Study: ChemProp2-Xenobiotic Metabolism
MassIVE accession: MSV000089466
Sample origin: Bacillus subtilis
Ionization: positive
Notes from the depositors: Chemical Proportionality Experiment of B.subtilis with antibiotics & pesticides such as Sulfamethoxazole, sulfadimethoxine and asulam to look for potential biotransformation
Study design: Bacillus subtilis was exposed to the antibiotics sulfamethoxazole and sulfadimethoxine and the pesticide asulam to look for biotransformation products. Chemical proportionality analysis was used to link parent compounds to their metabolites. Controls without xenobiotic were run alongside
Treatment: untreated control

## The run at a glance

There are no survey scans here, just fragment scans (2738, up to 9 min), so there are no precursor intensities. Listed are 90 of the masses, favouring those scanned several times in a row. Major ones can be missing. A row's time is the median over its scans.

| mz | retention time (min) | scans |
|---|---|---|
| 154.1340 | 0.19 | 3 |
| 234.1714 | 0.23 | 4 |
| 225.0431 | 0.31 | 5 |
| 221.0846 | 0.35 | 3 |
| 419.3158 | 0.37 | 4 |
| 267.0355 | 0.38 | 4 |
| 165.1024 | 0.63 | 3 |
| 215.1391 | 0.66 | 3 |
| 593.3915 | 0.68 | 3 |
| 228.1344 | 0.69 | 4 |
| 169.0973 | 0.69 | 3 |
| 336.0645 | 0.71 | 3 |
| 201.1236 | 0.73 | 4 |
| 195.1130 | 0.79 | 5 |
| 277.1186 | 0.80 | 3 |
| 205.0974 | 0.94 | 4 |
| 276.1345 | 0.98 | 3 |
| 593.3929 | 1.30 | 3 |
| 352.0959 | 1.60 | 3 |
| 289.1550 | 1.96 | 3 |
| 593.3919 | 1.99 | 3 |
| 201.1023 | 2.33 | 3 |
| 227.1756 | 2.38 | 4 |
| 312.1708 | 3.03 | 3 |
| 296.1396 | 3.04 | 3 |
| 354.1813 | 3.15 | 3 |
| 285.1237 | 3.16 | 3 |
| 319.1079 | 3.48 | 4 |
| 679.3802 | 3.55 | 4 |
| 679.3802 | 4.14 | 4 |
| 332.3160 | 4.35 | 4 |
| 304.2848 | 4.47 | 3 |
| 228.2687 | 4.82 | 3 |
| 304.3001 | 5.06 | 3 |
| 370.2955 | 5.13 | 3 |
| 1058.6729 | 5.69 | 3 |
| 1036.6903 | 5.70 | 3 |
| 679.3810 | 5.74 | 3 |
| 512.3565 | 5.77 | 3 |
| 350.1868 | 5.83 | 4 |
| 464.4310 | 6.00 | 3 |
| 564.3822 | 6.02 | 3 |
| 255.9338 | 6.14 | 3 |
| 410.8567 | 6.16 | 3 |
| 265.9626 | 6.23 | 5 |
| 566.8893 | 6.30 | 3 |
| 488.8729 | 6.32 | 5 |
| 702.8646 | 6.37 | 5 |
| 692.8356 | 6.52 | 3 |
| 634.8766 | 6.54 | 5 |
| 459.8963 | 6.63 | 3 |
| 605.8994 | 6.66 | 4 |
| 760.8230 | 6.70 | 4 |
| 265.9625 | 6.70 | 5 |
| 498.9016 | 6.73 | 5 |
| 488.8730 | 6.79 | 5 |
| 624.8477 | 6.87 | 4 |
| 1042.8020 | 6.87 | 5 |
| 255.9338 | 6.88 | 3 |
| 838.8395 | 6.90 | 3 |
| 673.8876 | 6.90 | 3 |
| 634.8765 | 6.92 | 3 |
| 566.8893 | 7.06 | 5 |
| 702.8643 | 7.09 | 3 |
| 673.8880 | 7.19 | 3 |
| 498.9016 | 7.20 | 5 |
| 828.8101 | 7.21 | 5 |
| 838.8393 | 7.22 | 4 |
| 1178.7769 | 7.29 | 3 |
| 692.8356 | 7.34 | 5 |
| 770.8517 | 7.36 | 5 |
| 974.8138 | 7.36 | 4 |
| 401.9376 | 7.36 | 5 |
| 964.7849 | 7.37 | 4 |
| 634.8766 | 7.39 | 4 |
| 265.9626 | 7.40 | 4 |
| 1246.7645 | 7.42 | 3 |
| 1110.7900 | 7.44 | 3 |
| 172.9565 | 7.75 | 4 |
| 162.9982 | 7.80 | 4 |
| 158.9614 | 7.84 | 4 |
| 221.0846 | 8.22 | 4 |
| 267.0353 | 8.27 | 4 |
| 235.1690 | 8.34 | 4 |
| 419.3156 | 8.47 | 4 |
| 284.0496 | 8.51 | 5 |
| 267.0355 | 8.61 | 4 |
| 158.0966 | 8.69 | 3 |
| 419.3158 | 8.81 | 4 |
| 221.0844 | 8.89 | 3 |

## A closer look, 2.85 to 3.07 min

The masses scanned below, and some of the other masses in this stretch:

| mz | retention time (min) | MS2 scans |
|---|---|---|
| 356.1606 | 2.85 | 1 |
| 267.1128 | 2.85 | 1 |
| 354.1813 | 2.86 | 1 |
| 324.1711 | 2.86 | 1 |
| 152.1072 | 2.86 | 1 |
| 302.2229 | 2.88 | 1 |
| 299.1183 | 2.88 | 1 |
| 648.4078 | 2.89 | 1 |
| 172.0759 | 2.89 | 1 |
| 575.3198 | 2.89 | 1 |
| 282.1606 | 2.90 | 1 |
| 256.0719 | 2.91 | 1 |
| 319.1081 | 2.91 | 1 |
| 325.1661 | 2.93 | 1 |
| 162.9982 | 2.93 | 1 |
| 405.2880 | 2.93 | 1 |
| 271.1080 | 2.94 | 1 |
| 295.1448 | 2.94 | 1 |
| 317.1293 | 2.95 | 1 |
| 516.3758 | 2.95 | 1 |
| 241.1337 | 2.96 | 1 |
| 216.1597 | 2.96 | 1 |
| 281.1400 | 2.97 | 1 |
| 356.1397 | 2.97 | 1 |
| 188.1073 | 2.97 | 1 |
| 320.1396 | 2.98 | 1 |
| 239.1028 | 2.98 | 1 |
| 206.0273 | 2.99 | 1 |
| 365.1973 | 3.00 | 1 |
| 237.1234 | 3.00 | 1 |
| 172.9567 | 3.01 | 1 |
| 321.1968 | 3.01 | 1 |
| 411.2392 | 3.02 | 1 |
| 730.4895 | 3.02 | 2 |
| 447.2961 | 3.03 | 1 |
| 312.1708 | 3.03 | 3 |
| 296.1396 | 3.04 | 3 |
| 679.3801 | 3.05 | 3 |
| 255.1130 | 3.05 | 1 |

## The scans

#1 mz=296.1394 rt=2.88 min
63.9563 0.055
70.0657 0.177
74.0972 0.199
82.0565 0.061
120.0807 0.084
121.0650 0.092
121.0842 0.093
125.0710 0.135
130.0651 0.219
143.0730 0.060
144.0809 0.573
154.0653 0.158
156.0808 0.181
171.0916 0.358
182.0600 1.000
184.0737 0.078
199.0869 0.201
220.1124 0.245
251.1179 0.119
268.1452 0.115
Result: Ranked ion formulas (unconfirmed): C17H18N3O2+ 0.84. Top candidate: [M+H]+ of C17H17N3O2. If C17H18N3O2+: fragment formulas: 268.1452 C16H18N3O+, 251.1179 C16H15N2O+, 220.1124 C16H14N+, 199.0869 C12H11N2O+, 182.0600 C12H8NO+, 171.0916 C11H11N2+, 156.0808 C11H10N+, 154.0653 C11H8N+, 144.0809 C10H10N+, 130.0651 C9H8N+, 125.0710 C6H9N2O+, 121.0650 C8H9O+, 120.0807 C8H10N+, 70.0657 C4H8N+. Losses from the precursor: CO to 268.1452, CH3NO to 251.1179.

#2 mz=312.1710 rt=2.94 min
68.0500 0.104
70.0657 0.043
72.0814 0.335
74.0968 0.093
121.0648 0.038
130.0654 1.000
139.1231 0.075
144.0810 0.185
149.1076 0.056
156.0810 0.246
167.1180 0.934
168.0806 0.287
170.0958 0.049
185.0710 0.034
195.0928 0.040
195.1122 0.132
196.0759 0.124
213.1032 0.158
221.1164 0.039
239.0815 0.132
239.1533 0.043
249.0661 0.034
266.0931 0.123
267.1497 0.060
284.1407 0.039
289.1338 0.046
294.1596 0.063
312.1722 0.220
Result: Ion formula C18H22N3O2+; adduct and structure open. A better scan would help confirm this.
Peaks: m/z 312.1722 C18H22N3O2+ (precursor); m/z 267.1497 C17H19N2O+; m/z 239.0815 C14H11N2O2+; m/z 213.1032 C13H13N2O+; m/z 196.0759 C13H10NO+; m/z 168.0806 C12H10N+; m/z 167.1180 C9H15N2O+; m/z 156.0810 C11H10N+; m/z 149.1076 C9H13N2+; m/z 144.0810 C10H10N+; m/z 139.1231 C8H15N2+; m/z 130.0654 C9H8N+; m/z 74.0968 C4H12N+; m/z 72.0814 C4H10N+; m/z 70.0657 C4H8N+; m/z 68.0500 C4H6N+

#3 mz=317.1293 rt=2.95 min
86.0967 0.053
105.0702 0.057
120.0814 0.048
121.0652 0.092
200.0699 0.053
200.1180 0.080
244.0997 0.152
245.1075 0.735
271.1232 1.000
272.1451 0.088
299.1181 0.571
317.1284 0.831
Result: Ion formula C20H17N2O2+; adduct and structure open.
Peaks: m/z 317.1284 C20H17N2O2+ (precursor); m/z 299.1181 C20H15N2O+; m/z 271.1232 C19H15N2+; m/z 245.1075 C17H13N2+; m/z 244.0997 C17H12N2+•; m/z 121.0652 C8H9O+; m/z 120.0814 C8H10N+; m/z 105.0702 C8H9+

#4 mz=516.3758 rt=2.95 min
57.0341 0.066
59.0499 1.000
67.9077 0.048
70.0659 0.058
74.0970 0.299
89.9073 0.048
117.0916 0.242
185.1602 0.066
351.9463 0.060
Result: By mass alone: 117.0916 C6H13O2+, 74.0970 C4H12N+, 57.0341 C3H5O+.

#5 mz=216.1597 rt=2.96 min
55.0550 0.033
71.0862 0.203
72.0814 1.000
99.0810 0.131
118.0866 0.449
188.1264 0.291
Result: Ion C11H22NO3+, likely [M+H]+ of C11H21NO3; structure open. Class: Carboxylic acids and derivatives.
Peaks: m/z 118.0866 C5H12NO2+; m/z 99.0810 C6H11O+; m/z 72.0814 C4H10N+; m/z 71.0862 C5H11+

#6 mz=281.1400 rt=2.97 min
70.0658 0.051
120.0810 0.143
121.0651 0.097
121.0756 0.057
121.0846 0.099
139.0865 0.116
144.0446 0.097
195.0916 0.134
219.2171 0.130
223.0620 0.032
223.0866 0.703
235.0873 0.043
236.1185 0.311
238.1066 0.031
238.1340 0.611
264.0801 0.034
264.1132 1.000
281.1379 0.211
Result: Ion C16H17N4O+, likely [M+H]+ of C16H16N4O; structure open.
Peaks: m/z 281.1379 C16H17N4O+ (precursor); m/z 264.1132 C16H14N3O+; m/z 238.1340 C15H16N3+; m/z 236.1185 C15H14N3+; m/z 235.0873 C15H11N2O+; m/z 223.0866 C14H11N2O+; m/z 195.0916 C13H11N2+; m/z 144.0446 C9H6NO+; m/z 139.0865 C7H11N2O+; m/z 121.0756 C7H9N2+; m/z 121.0651 C8H9O+; m/z 120.0810 C8H10N+; m/z 70.0658 C4H8N+

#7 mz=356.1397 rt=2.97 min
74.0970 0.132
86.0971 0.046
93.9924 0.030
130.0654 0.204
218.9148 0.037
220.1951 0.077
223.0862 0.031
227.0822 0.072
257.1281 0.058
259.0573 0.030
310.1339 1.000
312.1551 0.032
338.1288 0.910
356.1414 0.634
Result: Ion C22H18N3O2+, likely [M+H]+ of C22H17N3O2; structure open.
Peaks: m/z 356.1414 C22H18N3O2+ (precursor); m/z 338.1288 C22H16N3O+; m/z 310.1339 C21H16N3+; m/z 227.0822 C13H11N2O2+; m/z 130.0654 C9H8N+

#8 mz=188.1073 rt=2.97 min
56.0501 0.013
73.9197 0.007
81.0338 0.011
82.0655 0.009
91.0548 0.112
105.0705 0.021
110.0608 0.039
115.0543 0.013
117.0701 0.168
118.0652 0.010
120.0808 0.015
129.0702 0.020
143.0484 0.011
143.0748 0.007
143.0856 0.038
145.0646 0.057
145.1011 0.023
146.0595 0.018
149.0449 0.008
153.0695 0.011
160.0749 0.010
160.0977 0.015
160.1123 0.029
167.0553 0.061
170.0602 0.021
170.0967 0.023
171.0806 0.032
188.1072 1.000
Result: Ion formula C12H14NO+; adduct and structure open.
Peaks: m/z 188.1072 C12H14NO+ (precursor); m/z 171.0806 C12H11O+; m/z 170.0967 C12H12N+; m/z 160.1123 C11H14N+; m/z 153.0695 C12H9+; m/z 146.0595 C9H8NO+; m/z 145.1011 C11H13+; m/z 145.0646 C10H9O+; m/z 143.0856 C11H11+; m/z 129.0702 C10H9+; m/z 120.0808 C8H10N+; m/z 118.0652 C8H8N+; m/z 117.0701 C9H9+; m/z 115.0543 C9H7+; m/z 110.0608 C6H8NO+; m/z 105.0705 C8H9+; m/z 91.0548 C7H7+; m/z 82.0655 C5H8N+; m/z 81.0338 C5H5O+; m/z 56.0501 C3H6N+

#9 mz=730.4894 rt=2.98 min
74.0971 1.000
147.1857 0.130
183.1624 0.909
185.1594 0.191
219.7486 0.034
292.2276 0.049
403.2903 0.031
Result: Ranked ion formulas (unconfirmed): C42H68NO9+ 0.46. By mass alone: 74.0971 C4H12N+.

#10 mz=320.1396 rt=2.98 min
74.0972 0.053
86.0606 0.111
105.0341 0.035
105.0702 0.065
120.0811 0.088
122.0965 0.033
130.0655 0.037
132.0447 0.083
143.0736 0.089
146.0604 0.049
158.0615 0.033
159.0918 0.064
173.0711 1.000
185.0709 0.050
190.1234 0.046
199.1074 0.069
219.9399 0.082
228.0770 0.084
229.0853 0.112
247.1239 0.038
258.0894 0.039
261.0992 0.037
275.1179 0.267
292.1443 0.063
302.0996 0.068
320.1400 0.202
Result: Ion formula C19H18N3O2+; adduct and structure open.
Peaks: m/z 320.1400 C19H18N3O2+ (precursor); m/z 292.1443 C18H18N3O+; m/z 275.1179 C18H15N2O+; m/z 229.0853 C12H11N3O2+•; m/z 228.0770 C12H10N3O2+; m/z 185.0709 C11H9N2O+; m/z 173.0711 C10H9N2O+; m/z 159.0918 C10H11N2+; m/z 146.0604 C9H8NO+; m/z 132.0447 C8H6NO+; m/z 120.0811 C8H10N+; m/z 105.0702 C8H9+; m/z 86.0606 C4H8NO+

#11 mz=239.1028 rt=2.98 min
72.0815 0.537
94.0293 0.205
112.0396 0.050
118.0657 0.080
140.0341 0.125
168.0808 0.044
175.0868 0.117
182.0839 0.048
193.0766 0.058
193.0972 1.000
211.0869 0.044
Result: Ion C11H15N2O4+, likely [M+H]+ of C11H14N2O4; structure open. Class: Carboxylic acids and derivatives.
Chance of each structure for C11H14N2O4 [M+H]+: CC(C)C(NC(=O)c1cccc(=O)[nH]1)C(=O)O 0.08; CC(C)C(NC(=O)c1ccc[nH]c1=O)C(=O)O 0.05; none of these 0.87
Peaks: m/z 193.0972 C10H13N2O2+; m/z 175.0868 C10H11N2O+; m/z 140.0341 C6H6NO3+; m/z 118.0657 C8H8N+; m/z 112.0396 C5H6NO2+; m/z 94.0293 C5H4NO+; m/z 72.0815 C4H10N+

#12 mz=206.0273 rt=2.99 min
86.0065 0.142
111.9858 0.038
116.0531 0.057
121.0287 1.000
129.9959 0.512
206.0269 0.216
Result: Ion formula C10H8NO2S+; adduct and structure open. Class: Organooxygen compounds.
Peaks: m/z 206.0269 C10H8NO2S+ (precursor); m/z 129.9959 C4H4NO2S+; m/z 121.0287 C7H5O2+; m/z 86.0065 C3H4NS+

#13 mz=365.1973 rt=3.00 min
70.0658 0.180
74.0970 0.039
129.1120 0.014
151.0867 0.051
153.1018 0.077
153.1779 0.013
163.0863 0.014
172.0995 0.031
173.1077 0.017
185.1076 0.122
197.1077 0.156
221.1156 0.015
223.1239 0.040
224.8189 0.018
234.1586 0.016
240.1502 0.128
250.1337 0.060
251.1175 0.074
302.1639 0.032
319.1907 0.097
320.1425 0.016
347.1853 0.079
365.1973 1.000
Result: Ion C21H25N4O2+, likely [M+H]+ of C21H24N4O2; structure open.
Peaks: m/z 365.1973 C21H25N4O2+ (precursor); m/z 251.1175 C16H15N2O+; m/z 250.1337 C16H16N3+; m/z 240.1502 C15H18N3+; m/z 223.1239 C15H15N2+; m/z 197.1077 C13H13N2+; m/z 185.1076 C12H13N2+; m/z 173.1077 C11H13N2+; m/z 172.0995 C11H12N2+•; m/z 163.0863 C9H11N2O+; m/z 153.1018 C8H13N2O+; m/z 151.0867 C8H11N2O+; m/z 74.0970 C4H12N+; m/z 70.0658 C4H8N+

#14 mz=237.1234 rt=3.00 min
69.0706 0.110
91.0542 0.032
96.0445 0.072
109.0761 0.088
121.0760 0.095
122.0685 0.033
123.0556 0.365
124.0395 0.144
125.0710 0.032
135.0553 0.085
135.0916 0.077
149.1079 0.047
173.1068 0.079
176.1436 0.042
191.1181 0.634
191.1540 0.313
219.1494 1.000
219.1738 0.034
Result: Ion formula C12H17N2O3+; adduct and structure open.

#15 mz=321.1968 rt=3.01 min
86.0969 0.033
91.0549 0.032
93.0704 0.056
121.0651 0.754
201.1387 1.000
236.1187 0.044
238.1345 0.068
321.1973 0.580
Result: Ion formula C21H25N2O+; adduct and structure open.
Peaks: m/z 321.1973 C21H25N2O+ (precursor); m/z 201.1387 C13H17N2+; m/z 121.0651 C8H9O+; m/z 93.0704 C7H9+

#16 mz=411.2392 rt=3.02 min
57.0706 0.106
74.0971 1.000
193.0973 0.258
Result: Tentative composition C23H31N4O3+. This ion alone may not settle the call.
Peaks: m/z 193.0973 C10H13N2O2+; m/z 74.0971 C4H12N+; m/z 57.0706 C4H9+

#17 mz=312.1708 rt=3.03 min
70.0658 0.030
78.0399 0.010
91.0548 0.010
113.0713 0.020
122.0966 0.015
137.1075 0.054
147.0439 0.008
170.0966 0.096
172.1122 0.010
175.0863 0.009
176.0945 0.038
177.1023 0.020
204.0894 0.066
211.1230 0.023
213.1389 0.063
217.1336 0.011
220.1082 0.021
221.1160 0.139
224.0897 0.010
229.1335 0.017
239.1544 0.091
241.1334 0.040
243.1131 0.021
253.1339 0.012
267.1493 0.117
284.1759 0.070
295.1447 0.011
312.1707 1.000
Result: Ion formula C18H22N3O2+; adduct and structure open.
Peaks: m/z 312.1707 C18H22N3O2+ (precursor); m/z 295.1447 C18H19N2O2+; m/z 284.1759 C17H22N3O+; m/z 267.1493 C17H19N2O+; m/z 253.1339 C16H17N2O+; m/z 243.1131 C14H15N2O2+; m/z 241.1334 C15H17N2O+; m/z 239.1544 C16H19N2+; m/z 229.1335 C14H17N2O+; m/z 221.1160 C11H15N3O2+•; m/z 220.1082 C11H14N3O2+; m/z 217.1336 C13H17N2O+; m/z 213.1389 C14H17N2+; m/z 211.1230 C14H15N2+; m/z 204.0894 C11H12N2O2+•; m/z 177.1023 C10H13N2O+; m/z 176.0945 C10H12N2O+•; m/z 175.0863 C10H11N2O+; m/z 172.1122 C12H14N+; m/z 170.0966 C12H12N+; m/z 147.0439 C9H7O2+; m/z 137.1075 C8H13N2+; m/z 122.0966 C8H12N+; m/z 113.0713 C5H9N2O+; m/z 91.0548 C7H7+; m/z 70.0658 C4H8N+

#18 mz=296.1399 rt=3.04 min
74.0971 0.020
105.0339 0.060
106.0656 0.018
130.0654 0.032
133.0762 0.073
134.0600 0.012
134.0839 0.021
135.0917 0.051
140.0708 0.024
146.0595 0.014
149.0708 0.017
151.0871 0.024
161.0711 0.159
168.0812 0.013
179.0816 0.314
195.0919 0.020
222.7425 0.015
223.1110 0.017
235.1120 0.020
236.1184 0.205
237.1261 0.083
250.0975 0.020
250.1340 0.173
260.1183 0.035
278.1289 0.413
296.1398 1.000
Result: Ion C17H18N3O2+, likely [M+H]+ of C17H17N3O2; structure open.
Peaks: m/z 296.1398 C17H18N3O2+ (precursor); m/z 278.1289 C17H16N3O+; m/z 260.1183 C17H14N3+; m/z 250.1340 C16H16N3+; m/z 250.0975 C15H12N3O+; m/z 237.1261 C15H15N3+•; m/z 236.1184 C15H14N3+; m/z 195.0919 C13H11N2+; m/z 179.0816 C9H11N2O2+; m/z 161.0711 C9H9N2O+; m/z 151.0871 C8H11N2O+; m/z 149.0708 C8H9N2O+; m/z 140.0708 C7H10NO2+; m/z 135.0917 C8H11N2+; m/z 133.0762 C8H9N2+; m/z 130.0654 C9H8N+; m/z 106.0656 C7H8N+; m/z 105.0339 C7H5O+

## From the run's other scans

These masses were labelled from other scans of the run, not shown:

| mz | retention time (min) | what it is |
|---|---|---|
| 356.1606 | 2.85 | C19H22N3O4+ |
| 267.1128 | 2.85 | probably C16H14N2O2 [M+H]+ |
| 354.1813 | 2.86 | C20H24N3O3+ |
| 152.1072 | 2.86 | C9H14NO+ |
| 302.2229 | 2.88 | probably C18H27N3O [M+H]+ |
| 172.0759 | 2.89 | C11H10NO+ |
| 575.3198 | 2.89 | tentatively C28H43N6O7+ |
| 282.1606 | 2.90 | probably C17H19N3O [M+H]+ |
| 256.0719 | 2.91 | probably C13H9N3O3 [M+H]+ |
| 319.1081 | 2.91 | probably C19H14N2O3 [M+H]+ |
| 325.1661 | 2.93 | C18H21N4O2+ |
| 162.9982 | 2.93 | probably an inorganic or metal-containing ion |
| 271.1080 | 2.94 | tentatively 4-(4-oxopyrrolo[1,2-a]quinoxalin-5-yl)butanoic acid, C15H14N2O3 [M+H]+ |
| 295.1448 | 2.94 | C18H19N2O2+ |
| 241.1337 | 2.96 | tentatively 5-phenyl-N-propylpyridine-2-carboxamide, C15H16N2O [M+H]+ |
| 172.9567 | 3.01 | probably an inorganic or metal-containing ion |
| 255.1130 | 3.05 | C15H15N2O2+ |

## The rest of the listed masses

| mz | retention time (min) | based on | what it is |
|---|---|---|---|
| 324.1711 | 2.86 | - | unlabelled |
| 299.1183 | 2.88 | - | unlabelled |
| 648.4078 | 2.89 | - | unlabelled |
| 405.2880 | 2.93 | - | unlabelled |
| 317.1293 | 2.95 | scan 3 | C20H17N2O2+ |
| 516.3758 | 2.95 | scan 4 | unlabelled |
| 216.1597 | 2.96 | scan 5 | probably C11H21NO3 [M+H]+ |
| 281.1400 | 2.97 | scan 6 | probably C16H16N4O [M+H]+ |
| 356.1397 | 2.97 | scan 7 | probably C22H17N3O2 [M+H]+ |
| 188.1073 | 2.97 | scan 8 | C12H14NO+ |
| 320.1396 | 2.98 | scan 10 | C19H18N3O2+ |
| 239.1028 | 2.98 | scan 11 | probably C11H14N2O4 [M+H]+ |
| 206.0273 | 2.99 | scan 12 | C10H8NO2S+ |
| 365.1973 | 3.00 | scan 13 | probably C21H24N4O2 [M+H]+ |
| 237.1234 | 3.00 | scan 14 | probably C12H17N2O3+ |
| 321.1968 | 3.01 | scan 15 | C21H25N2O+ |
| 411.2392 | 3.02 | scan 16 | tentatively C23H31N4O3+ |
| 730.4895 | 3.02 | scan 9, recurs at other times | unlabelled (perhaps background, or a peak's tail) |
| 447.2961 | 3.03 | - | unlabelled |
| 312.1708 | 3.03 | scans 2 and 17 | probably C18H22N3O2+ |
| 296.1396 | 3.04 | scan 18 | probably C17H17N3O2 [M+H]+ |
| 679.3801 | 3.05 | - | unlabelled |